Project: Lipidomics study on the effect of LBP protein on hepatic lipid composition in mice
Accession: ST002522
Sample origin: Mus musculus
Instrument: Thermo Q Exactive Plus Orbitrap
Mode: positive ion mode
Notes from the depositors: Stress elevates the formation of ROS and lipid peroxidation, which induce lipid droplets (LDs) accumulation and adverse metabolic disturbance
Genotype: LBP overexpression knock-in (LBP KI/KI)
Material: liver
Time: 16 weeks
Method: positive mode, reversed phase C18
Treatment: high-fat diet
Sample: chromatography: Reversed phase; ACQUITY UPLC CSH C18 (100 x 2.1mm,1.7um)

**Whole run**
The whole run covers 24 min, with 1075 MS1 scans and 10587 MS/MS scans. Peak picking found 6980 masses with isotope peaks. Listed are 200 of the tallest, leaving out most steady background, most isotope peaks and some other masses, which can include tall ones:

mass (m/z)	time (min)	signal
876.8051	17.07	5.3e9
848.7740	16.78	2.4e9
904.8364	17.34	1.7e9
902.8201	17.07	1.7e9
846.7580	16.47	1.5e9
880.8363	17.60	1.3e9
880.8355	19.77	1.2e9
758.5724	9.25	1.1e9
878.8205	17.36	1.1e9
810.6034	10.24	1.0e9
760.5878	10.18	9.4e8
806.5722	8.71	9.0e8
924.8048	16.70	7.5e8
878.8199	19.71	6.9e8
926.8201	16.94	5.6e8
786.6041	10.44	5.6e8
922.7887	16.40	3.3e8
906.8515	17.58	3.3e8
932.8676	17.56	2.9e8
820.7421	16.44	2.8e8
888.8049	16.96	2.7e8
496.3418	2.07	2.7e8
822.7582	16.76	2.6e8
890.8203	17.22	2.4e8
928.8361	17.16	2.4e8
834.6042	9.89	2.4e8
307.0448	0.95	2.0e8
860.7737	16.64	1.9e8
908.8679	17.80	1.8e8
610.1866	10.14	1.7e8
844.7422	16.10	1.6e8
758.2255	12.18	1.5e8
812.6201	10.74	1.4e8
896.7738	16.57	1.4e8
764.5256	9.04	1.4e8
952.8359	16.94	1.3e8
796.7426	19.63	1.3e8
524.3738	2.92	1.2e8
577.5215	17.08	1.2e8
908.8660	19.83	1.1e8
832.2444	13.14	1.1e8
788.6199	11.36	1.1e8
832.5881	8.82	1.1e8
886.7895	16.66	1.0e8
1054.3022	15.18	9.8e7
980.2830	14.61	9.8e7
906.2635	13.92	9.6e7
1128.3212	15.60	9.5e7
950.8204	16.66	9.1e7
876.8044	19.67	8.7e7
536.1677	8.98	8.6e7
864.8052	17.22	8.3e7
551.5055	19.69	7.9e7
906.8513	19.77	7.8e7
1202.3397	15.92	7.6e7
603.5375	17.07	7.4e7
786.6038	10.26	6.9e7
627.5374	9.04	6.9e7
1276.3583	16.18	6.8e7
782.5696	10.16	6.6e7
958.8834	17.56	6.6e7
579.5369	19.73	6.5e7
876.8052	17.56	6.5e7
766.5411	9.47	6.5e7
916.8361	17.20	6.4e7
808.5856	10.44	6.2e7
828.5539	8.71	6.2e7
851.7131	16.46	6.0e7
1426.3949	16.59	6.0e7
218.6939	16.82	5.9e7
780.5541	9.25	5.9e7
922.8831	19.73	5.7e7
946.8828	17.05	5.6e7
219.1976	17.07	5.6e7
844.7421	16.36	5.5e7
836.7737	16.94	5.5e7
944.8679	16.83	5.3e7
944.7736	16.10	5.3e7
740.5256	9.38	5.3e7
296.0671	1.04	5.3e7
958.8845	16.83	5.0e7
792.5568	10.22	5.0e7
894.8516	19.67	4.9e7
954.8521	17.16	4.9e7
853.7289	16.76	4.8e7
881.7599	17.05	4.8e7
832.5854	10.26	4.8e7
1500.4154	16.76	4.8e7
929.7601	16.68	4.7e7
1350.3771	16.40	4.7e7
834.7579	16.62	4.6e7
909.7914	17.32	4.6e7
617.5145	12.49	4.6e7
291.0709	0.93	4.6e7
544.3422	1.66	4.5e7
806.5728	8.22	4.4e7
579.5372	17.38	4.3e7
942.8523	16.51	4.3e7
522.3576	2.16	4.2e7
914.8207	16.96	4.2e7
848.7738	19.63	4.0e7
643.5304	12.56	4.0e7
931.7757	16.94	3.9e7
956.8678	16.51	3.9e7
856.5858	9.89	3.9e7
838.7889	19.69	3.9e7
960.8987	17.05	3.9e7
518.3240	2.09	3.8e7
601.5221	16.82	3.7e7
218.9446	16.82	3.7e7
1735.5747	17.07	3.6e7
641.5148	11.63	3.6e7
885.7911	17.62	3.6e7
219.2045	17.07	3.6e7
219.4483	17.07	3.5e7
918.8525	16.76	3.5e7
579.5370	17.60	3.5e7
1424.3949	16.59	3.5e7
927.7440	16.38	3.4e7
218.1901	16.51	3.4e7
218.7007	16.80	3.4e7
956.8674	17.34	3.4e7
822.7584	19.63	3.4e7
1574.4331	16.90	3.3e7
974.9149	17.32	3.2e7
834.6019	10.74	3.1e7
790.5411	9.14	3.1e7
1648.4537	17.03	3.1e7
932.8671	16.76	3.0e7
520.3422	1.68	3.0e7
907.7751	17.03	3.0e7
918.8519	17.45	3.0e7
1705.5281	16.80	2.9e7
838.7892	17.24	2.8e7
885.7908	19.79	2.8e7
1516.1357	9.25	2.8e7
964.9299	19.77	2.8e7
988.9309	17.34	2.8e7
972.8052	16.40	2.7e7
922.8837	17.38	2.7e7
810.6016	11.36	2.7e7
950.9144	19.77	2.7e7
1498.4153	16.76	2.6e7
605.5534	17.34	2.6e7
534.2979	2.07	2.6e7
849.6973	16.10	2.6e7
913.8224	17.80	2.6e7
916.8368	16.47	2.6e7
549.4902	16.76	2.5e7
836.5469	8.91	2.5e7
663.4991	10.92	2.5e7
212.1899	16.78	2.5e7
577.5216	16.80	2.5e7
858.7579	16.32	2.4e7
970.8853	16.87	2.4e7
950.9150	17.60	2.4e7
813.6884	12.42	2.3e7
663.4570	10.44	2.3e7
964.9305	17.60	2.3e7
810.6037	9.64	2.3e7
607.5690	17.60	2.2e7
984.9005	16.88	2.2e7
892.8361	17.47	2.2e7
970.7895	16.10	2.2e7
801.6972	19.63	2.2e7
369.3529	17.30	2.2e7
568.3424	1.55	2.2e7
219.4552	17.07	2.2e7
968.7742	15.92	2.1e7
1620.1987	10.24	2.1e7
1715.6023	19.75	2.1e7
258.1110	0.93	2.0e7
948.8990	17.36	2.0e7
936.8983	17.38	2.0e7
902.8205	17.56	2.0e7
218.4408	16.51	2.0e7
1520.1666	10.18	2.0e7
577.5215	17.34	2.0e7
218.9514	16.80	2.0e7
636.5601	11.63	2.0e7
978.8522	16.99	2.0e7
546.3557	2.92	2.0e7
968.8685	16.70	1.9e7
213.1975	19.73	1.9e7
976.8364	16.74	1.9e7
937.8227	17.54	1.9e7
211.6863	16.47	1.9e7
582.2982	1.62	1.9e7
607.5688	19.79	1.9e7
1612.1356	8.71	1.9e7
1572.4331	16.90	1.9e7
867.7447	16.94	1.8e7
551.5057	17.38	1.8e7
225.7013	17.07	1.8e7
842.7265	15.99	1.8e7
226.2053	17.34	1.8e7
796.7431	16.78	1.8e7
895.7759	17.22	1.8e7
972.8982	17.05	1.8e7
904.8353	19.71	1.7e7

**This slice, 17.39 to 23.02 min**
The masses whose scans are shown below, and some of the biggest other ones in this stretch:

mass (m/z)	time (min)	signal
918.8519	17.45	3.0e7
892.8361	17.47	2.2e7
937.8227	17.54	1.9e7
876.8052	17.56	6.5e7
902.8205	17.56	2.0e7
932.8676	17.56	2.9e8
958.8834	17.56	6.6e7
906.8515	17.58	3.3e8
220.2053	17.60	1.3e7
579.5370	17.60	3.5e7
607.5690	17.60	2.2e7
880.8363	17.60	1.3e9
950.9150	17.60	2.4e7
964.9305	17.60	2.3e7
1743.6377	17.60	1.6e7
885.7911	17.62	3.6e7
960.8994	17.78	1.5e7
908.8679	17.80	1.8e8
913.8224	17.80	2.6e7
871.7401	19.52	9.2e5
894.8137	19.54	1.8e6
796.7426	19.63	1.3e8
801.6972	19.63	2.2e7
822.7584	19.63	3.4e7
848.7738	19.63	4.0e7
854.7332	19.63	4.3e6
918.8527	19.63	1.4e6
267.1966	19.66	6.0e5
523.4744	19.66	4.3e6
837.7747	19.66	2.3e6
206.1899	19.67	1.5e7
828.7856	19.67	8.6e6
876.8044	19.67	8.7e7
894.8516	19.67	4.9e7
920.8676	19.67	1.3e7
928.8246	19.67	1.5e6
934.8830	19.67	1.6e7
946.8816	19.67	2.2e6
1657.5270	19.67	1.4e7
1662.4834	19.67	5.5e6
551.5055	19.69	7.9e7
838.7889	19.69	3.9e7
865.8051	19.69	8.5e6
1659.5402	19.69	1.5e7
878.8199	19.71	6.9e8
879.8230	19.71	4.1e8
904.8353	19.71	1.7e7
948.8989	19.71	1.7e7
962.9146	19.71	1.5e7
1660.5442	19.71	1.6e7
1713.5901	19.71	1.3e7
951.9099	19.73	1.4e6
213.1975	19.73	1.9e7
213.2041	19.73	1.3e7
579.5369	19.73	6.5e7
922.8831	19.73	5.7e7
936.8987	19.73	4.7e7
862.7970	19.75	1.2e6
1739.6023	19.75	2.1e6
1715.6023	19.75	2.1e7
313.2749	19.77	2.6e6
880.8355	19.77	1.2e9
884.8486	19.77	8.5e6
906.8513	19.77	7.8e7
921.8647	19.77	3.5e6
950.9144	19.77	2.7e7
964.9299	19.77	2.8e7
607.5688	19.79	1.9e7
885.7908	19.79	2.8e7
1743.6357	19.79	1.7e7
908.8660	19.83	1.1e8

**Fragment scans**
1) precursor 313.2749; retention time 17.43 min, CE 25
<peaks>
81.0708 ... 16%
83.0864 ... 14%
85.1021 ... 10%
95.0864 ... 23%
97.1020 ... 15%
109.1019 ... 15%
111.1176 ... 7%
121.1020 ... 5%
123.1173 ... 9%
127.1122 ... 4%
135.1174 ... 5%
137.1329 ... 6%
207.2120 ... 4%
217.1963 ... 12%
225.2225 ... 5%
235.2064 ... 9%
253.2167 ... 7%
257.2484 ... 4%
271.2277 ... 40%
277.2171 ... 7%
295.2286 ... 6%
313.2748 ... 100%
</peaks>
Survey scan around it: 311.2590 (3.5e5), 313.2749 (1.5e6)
Ion formula C19H37O3+; adduct and structure open. May be an in-source fragment. Estimated probability 0.99.
Peaks: 313.2748: C19H37O3+ precursor; 225.2225: C15H29O+; 217.1963: C16H25+; 207.2120: C15H27+; 137.1329: C10H17+; 135.1174: C10H15+; 127.1122: C8H15O+; 123.1173: C9H15+; 121.1020: C9H13+; 111.1176: C8H15+; 109.1019: C8H13+; 97.1020: C7H13+; 95.0864: C7H11+; 85.1021: C6H13+; 83.0864: C6H11+; 81.0708: C6H9+

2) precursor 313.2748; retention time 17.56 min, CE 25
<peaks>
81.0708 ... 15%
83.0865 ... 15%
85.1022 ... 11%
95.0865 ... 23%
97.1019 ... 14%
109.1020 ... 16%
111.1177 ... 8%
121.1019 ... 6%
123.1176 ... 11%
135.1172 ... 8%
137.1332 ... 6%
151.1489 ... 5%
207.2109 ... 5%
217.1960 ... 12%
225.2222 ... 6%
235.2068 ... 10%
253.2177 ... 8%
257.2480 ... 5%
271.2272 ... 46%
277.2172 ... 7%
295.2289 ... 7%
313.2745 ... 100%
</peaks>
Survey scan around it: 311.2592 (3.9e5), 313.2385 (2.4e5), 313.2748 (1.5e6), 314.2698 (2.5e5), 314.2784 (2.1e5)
Ion formula C19H37O3+; adduct and structure open. May be an in-source fragment. Estimated probability 0.99.
Peaks: 313.2745: C19H37O3+ precursor; 253.2177: C16H29O2+; 235.2068: C16H27O+; 225.2222: C15H29O+; 217.1960: C16H25+; 151.1489: C11H19+; 137.1332: C10H17+; 135.1172: C10H15+; 123.1176: C9H15+; 121.1019: C9H13+; 111.1177: C8H15+; 109.1020: C8H13+; 97.1019: C7H13+; 95.0865: C7H11+; 85.1022: C6H13+; 83.0865: C6H11+; 81.0708: C6H9+

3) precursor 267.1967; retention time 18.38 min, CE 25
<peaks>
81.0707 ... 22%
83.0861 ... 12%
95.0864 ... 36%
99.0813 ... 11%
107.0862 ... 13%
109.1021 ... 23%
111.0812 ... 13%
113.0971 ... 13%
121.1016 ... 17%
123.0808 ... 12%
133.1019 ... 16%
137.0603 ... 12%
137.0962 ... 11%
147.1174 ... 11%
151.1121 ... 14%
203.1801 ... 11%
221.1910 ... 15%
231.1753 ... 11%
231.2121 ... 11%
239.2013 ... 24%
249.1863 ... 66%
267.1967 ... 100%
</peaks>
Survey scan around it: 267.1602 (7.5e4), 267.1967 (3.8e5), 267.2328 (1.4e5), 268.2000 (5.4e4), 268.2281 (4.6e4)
Ion formula C16H27O3+; adduct and structure open. Estimated probability 1.00.
Peaks: 267.1967: C16H27O3+ precursor; 249.1863: C16H25O2+; 231.1753: C16H23O+; 221.1910: C15H25O+; 203.1801: C15H23+; 151.1121: C10H15O+; 147.1174: C11H15+; 137.0962: C9H13O+; 137.0603: C8H9O2+; 133.1019: C10H13+; 123.0808: C8H11O+; 121.1016: C9H13+; 113.0971: C7H13O+; 111.0812: C7H11O+; 109.1021: C8H13+; 107.0862: C8H11+; 99.0813: C6H11O+; 95.0864: C7H11+; 83.0861: C6H11+; 81.0707: C6H9+

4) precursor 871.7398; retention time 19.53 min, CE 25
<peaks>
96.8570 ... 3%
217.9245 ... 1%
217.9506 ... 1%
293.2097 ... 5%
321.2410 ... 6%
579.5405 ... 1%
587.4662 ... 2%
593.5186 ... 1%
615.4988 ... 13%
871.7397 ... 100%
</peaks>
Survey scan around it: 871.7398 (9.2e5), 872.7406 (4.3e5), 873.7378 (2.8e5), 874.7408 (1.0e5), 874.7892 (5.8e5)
Ion formula C53H100NaO7+; adduct and structure open. Another ion of the same compound would help confirm this.

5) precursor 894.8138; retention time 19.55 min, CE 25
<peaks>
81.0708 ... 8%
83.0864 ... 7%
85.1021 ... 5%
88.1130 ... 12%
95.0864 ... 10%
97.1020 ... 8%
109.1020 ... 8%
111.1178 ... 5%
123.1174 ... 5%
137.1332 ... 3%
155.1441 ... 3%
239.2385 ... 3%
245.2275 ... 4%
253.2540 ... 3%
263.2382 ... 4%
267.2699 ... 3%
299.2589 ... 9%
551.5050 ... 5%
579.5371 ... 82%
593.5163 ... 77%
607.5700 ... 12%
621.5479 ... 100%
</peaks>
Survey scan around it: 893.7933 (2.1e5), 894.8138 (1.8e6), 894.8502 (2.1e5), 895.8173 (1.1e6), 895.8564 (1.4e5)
Ion formula C55H108NO7+; adduct and structure open. Estimated probability 0.94. Class: Glycerolipids.
Peaks: 621.5479: C39H73O5+; 607.5700: C39H75O4+; 593.5163: C37H69O5+; 579.5371: C37H71O4+; 263.2382: C18H31O+; 123.1174: C9H15+; 111.1178: C8H15+; 109.1020: C8H13+; 97.1020: C7H13+; 95.0864: C7H11+; 85.1021: C6H13+; 83.0864: C6H11+; 81.0708: C6H9+

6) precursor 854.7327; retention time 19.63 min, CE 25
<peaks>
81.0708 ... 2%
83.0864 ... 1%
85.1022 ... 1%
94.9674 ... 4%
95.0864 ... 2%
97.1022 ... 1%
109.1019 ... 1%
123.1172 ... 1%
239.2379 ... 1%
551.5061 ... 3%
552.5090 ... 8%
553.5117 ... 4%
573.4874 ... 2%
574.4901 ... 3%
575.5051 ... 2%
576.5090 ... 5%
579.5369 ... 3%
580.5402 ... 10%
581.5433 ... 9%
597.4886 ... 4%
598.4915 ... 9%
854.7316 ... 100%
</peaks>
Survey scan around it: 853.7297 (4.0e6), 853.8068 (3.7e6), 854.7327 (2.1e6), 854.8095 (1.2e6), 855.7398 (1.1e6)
Tentative composition C53H98NaO6+. What was isolated is the M+1 isotope of that ion.

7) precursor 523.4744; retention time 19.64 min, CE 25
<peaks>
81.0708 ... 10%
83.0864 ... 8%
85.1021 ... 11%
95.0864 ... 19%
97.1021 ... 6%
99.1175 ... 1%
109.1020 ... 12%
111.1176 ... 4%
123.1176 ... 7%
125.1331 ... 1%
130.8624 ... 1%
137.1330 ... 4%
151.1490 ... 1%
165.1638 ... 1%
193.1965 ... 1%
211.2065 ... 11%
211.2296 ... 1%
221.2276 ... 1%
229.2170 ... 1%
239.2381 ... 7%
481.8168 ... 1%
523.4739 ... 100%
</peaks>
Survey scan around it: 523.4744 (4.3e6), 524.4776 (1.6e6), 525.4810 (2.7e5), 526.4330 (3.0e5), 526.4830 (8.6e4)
Tentative composition C33H63O4+. Estimated probability 0.66.
Peaks: 523.4739: C33H63O4+ precursor; 239.2381: C16H31O+; 221.2276: C16H29+; 211.2065: C14H27O+; 193.1965: C14H25+; 151.1490: C11H19+; 137.1330: C10H17+; 125.1331: C9H17+; 123.1176: C9H15+; 111.1176: C8H15+; 109.1020: C8H13+; 99.1175: C7H15+; 97.1021: C7H13+; 95.0864: C7H11+; 85.1021: C6H13+; 83.0864: C6H11+; 81.0708: C6H9+

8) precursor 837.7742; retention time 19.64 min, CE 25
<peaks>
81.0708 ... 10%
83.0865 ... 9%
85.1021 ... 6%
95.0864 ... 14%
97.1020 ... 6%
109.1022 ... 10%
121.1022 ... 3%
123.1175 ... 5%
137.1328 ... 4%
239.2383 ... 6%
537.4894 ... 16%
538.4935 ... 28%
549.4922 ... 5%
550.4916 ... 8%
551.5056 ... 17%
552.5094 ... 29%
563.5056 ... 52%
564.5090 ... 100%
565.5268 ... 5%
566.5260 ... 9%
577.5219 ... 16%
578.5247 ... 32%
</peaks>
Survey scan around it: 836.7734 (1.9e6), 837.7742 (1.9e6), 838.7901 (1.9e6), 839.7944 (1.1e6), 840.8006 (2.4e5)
Tentative composition C52H102NO6+. What was isolated is the M+1 isotope of that ion.

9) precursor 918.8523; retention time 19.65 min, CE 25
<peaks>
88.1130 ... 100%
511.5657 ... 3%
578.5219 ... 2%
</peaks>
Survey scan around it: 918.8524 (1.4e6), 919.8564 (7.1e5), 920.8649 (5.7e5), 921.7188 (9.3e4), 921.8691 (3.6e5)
Tentative composition C58H112NO6+. Estimated probability 0.80. Class: Glycerolipids.

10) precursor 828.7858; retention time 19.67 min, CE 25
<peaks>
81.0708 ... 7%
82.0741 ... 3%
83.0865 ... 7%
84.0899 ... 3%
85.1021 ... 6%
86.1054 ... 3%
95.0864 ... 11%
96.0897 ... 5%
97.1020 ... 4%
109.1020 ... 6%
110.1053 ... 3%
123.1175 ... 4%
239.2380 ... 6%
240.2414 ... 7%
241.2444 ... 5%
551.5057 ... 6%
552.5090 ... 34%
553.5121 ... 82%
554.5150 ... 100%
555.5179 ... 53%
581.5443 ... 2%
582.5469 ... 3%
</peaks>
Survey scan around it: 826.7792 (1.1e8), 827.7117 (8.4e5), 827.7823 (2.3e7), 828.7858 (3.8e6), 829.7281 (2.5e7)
By mass alone: 109.1020 C8H13+, 95.0864 C7H11+, 85.1021 C6H13+, 83.0865 C6H11+, 81.0708 C6H9+.

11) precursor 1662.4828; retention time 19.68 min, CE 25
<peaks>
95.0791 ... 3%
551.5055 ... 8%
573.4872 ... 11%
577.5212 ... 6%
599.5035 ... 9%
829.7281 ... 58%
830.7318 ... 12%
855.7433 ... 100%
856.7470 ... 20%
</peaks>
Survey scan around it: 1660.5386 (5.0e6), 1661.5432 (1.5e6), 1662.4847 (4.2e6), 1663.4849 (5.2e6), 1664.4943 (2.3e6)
Tentative composition C106H197O12+. Another ion of the same compound would help confirm this. Some main peaks are unassigned, so the spectrum may be mixed.

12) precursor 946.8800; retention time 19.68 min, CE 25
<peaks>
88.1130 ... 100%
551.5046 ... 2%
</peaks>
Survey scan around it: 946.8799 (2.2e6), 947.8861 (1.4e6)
Tentative composition C60H116NO6+. A better scan would help confirm this. Estimated probability 0.82.

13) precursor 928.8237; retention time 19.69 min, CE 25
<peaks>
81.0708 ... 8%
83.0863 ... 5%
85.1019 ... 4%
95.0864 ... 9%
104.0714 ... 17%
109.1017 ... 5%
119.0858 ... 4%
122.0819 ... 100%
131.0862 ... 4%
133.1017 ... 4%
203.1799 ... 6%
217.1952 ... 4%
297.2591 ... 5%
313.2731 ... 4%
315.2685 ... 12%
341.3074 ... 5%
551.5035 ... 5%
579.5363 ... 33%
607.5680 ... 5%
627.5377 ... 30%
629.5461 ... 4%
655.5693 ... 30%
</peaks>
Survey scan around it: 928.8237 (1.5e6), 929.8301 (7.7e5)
Tentative composition C59H108NO6+. Estimated probability 0.85. Class: Glycerolipids. What was isolated is the M+2 isotope of that ion.

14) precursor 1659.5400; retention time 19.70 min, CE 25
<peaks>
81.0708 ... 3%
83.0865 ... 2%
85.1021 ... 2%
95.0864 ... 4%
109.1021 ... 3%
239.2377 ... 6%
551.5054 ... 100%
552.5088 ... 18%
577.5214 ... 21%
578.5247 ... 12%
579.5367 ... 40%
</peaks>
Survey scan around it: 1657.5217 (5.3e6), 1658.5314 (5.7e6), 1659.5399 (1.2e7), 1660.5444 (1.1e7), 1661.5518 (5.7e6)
Tentative composition C104H204NO12+. Another ion of the same compound would help confirm this. Some main peaks are unassigned, so the spectrum may be mixed.

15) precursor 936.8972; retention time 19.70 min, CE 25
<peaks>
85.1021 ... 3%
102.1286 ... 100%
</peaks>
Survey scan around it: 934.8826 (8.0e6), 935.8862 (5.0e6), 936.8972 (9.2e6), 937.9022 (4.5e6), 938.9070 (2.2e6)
Ion formula C59H118NO6+; adduct and structure open. Estimated probability 0.99. Class: Glycerolipids.

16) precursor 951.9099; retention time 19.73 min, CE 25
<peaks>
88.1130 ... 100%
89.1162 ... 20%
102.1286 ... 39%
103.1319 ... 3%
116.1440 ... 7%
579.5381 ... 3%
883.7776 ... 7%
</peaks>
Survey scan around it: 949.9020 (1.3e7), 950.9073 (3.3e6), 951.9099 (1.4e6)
Ion formula C59H119N2O6+; adduct and structure open. Another ion of the same compound would help confirm this. Estimated probability 0.92.
Peaks: 116.1440: C7H18N+; 102.1286: C6H16N+; 88.1130: C5H14N+

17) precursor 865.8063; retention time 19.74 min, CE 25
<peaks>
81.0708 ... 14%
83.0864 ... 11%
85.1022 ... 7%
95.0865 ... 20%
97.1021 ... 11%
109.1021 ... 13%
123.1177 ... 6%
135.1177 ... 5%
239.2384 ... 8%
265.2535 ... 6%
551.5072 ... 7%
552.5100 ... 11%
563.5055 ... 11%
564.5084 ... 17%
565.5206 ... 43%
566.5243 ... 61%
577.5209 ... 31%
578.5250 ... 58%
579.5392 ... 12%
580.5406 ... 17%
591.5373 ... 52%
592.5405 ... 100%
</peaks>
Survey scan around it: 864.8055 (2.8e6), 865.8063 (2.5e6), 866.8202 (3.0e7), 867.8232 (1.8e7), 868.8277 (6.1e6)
By mass alone: 135.1177 C10H15+, 123.1177 C9H15+, 109.1021 C8H13+, 97.1021 C7H13+, 95.0865 C7H11+, 85.1022 C6H13+, 83.0864 C6H11+, 81.0708 C6H9+.

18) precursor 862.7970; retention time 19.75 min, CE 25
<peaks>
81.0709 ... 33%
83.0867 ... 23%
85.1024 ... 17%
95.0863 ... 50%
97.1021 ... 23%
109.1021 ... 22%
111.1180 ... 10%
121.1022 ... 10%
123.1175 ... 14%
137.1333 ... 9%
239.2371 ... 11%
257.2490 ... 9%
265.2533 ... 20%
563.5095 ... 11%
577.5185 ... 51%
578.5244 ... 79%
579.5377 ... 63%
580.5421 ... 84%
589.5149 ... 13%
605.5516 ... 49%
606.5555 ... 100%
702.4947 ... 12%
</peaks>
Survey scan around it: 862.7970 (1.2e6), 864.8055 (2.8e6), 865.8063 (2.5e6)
By mass alone: 137.1333 C10H17+, 123.1175 C9H15+, 121.1022 C9H13+, 111.1180 C8H15+, 109.1021 C8H13+, 97.1021 C7H13+, 95.0863 C7H11+, 85.1024 C6H13+, 83.0867 C6H11+, 81.0709 C6H9+.

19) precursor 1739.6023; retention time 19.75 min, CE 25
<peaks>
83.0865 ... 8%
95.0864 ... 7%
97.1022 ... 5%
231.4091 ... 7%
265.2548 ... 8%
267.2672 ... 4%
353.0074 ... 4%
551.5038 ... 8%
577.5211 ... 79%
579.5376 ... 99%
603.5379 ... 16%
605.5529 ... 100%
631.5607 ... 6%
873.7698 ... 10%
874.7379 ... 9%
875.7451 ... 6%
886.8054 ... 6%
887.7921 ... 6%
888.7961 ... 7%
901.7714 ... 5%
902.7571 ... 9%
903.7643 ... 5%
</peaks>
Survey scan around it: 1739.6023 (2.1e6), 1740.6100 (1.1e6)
Ion formula C110H212NO12+; adduct and structure open. Another ion of the same compound would help confirm this. Some main peaks are unassigned, so the spectrum may be mixed.

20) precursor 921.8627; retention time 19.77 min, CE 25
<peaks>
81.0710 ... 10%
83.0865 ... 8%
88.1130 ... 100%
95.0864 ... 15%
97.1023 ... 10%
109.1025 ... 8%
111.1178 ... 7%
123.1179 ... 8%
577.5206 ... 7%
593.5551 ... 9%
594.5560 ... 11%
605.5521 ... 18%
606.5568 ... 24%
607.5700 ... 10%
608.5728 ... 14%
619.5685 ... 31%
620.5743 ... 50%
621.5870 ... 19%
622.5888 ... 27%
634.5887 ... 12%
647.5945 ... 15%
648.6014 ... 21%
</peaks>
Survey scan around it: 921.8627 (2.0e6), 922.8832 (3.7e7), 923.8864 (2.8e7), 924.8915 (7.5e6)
Ion formula C57H113N2O6+; adduct and structure open. Another ion of the same compound would help confirm this. Estimated probability 0.98.
Peaks: 621.5870: C40H77O4+; 607.5700: C39H75O4+; 605.5521: C34H73N2O6+; 593.5551: C38H73O4+; 577.5206: C32H69N2O6+; 123.1179: C9H15+; 111.1178: C8H15+; 109.1025: C8H13+; 97.1023: C7H13+; 95.0864: C7H11+; 88.1130: C5H14N+; 83.0865: C6H11+; 81.0710: C6H9+

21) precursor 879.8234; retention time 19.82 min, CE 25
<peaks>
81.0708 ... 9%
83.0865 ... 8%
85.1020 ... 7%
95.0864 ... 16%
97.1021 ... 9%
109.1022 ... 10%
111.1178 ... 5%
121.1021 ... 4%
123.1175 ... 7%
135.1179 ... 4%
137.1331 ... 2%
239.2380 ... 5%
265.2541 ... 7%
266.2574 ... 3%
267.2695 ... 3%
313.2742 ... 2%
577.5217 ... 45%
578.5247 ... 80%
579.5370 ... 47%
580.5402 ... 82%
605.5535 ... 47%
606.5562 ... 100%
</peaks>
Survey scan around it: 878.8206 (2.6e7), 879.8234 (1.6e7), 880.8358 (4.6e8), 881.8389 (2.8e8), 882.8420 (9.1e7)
Tentative composition C55H108NO6+. What was isolated is the M+1 isotope of that ion.

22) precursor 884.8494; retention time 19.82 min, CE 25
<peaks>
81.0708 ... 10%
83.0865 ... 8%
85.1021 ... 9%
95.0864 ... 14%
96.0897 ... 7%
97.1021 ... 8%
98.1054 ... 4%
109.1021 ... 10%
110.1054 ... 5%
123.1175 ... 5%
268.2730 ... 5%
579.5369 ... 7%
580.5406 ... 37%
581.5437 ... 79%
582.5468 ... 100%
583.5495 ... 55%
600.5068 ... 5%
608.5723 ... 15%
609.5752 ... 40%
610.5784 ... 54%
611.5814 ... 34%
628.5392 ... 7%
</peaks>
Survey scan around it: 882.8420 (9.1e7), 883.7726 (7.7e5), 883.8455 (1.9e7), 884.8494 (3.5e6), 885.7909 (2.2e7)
By mass alone: 123.1175 C9H15+, 109.1021 C8H13+, 97.1021 C7H13+, 95.0864 C7H11+, 85.1021 C6H13+, 83.0865 C6H11+, 81.0708 C6H9+.

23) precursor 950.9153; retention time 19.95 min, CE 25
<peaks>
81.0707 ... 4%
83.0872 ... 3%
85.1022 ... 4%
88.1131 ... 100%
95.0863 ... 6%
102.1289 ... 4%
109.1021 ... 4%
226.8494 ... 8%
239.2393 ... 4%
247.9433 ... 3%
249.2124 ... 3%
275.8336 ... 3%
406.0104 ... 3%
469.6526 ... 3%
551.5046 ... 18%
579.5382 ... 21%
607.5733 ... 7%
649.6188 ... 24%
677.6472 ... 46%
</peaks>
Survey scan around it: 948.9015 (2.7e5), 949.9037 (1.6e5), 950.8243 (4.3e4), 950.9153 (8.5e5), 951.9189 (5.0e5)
Ion formula C60H120NO6+; adduct and structure open. Estimated probability 0.99. Class: Glycerolipids.
Peaks: 677.6472: C44H85O4+; 649.6188: C42H81O4+; 607.5733: C39H75O4+; 579.5382: C37H71O4+; 95.0863: C7H11+

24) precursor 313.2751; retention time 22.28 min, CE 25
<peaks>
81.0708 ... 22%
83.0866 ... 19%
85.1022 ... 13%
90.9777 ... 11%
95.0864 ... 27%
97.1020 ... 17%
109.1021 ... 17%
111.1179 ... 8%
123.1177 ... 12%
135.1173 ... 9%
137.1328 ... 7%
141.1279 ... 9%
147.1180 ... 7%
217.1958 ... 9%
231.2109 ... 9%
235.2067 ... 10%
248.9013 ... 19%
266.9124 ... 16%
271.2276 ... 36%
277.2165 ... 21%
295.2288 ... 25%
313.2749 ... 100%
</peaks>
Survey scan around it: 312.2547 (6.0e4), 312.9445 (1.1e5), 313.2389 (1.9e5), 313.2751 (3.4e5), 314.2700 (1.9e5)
Ion formula C19H37O3+; adduct and structure open. May be an in-source fragment. Estimated probability 0.99. The spectrum may be mixed.
Peaks: 313.2749: C19H37O3+ precursor; 235.2067: C16H27O+; 147.1180: C11H15+; 141.1279: C9H17O+; 137.1328: C10H17+; 135.1173: C10H15+; 123.1177: C9H15+; 111.1179: C8H15+; 109.1021: C8H13+; 97.1020: C7H13+; 95.0864: C7H11+; 85.1022: C6H13+; 83.0866: C6H11+; 81.0708: C6H9+

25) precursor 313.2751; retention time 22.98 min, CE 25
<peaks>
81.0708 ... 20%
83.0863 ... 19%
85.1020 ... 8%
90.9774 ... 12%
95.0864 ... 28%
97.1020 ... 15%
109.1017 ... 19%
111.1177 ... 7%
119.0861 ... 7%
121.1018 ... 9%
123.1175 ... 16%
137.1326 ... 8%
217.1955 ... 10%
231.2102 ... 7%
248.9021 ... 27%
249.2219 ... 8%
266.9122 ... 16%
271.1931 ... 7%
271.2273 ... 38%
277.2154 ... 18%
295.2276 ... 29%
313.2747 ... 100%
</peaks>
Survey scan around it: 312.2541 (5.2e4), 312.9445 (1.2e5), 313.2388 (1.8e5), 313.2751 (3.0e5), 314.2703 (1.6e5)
Ion formula C19H37O3+; adduct and structure open. A better scan would help confirm this. Estimated probability 0.93. The spectrum may be mixed.
Peaks: 313.2747: C19H37O3+ precursor; 137.1326: C10H17+; 123.1175: C9H15+; 121.1018: C9H13+; 119.0861: C9H11+; 111.1177: C8H15+; 109.1017: C8H13+; 97.1020: C7H13+; 95.0864: C7H11+; 85.1020: C6H13+; 83.0863: C6H11+; 81.0708: C6H9+

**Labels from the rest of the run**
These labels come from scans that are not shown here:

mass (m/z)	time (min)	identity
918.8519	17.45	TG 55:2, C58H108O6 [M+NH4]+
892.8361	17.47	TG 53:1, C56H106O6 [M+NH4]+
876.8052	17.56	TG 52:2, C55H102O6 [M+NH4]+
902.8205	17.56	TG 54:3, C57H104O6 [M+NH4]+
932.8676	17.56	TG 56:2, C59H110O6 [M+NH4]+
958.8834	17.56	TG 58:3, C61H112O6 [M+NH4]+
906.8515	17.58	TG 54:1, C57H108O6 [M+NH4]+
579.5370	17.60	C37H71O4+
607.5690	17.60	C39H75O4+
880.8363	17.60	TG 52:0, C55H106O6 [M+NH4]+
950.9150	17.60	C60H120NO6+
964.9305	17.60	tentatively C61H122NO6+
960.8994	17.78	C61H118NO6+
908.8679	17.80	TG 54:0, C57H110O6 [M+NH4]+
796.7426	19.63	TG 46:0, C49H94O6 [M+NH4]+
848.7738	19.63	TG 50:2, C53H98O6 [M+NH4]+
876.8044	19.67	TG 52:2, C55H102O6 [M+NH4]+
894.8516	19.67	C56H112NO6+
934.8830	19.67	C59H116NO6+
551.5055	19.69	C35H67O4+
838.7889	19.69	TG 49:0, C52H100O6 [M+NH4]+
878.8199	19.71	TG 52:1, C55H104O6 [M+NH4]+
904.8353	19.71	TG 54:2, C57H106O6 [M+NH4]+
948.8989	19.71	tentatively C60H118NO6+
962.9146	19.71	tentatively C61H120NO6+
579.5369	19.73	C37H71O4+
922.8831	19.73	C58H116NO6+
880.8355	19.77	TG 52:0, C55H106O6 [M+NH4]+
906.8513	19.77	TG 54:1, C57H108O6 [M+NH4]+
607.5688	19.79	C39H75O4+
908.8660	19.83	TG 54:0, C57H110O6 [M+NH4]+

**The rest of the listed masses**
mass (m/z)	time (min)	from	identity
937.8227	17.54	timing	probably [M+Na]+ of the molecule that gives 932.8676 (TG 56:2)
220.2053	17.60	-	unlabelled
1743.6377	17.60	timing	probably [2M+NH4]+ of the molecule that gives 880.8363 (TG 52:0)
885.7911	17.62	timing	probably [M+Na]+ of the molecule that gives 880.8363 (TG 52:0)
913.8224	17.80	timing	probably [M+Na]+ of the molecule that gives 908.8679 (TG 54:0)
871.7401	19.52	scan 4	probably C53H100NaO7+
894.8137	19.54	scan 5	C55H108NO7+
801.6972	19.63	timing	probably [M+Na]+ of the molecule that gives 796.7426 (TG 46:0)
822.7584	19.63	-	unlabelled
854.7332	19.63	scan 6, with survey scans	probably an isotope peak of 853.7293
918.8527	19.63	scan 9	tentatively C58H112NO6+
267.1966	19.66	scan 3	C16H27O3+
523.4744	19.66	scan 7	tentatively C33H63O4+
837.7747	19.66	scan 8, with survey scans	probably an isotope peak of 836.7731
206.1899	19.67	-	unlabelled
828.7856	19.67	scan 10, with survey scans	probably an isotope peak of 824.7736
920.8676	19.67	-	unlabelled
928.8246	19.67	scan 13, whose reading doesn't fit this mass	unlabelled
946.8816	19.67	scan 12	tentatively C60H116NO6+
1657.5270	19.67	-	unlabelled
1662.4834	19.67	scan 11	tentatively C106H197O12+ (the spectrum may be mixed)
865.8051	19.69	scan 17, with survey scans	probably an isotope peak of 864.8043
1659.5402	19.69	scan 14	tentatively C104H204NO12+ (the spectrum may be mixed)
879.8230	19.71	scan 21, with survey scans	probably an isotope peak of 878.8199
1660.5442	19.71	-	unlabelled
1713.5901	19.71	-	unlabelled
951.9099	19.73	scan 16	probably C59H119N2O6+
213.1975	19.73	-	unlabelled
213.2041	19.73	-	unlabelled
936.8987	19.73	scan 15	C59H118NO6+
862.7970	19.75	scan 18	unlabelled
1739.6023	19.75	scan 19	probably C110H212NO12+ (the spectrum may be mixed)
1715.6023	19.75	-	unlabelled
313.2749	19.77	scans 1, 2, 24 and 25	C19H37O3+
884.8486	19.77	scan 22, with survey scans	probably an isotope peak of 880.8355
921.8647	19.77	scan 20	probably C57H113N2O6+
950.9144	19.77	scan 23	C60H120NO6+
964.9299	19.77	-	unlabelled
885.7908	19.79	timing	probably [M+Na]+ of the molecule that gives 880.8355 (TG 52:0)
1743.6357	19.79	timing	probably [2M+NH4]+ of the molecule that gives 880.8355 (TG 52:0)

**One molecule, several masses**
- At 17.56 min, 2 masses probably come from one molecule, TG 56:2 (C59H110O6): 932.8676 [M+NH4]+ and 937.8227 [M+Na]+.
- At 17.60 min, 3 masses probably come from one molecule, TG 52:0 (C55H106O6): 880.8363 [M+NH4]+, 885.7911 [M+Na]+ and 1743.6377 [2M+NH4]+.
- At 17.80 min, 2 masses probably come from one molecule, TG 54:0 (C57H110O6): 908.8679 [M+NH4]+ and 913.8224 [M+Na]+.
- At 19.63 min, 2 masses probably come from one molecule, TG 46:0 (C49H94O6): 796.7426 [M+NH4]+ and 801.6972 [M+Na]+.
- At 19.77 min, 3 masses probably come from one molecule, TG 52:0 (C55H106O6): 880.8355 [M+NH4]+, 885.7908 [M+Na]+ and 1743.6357 [2M+NH4]+.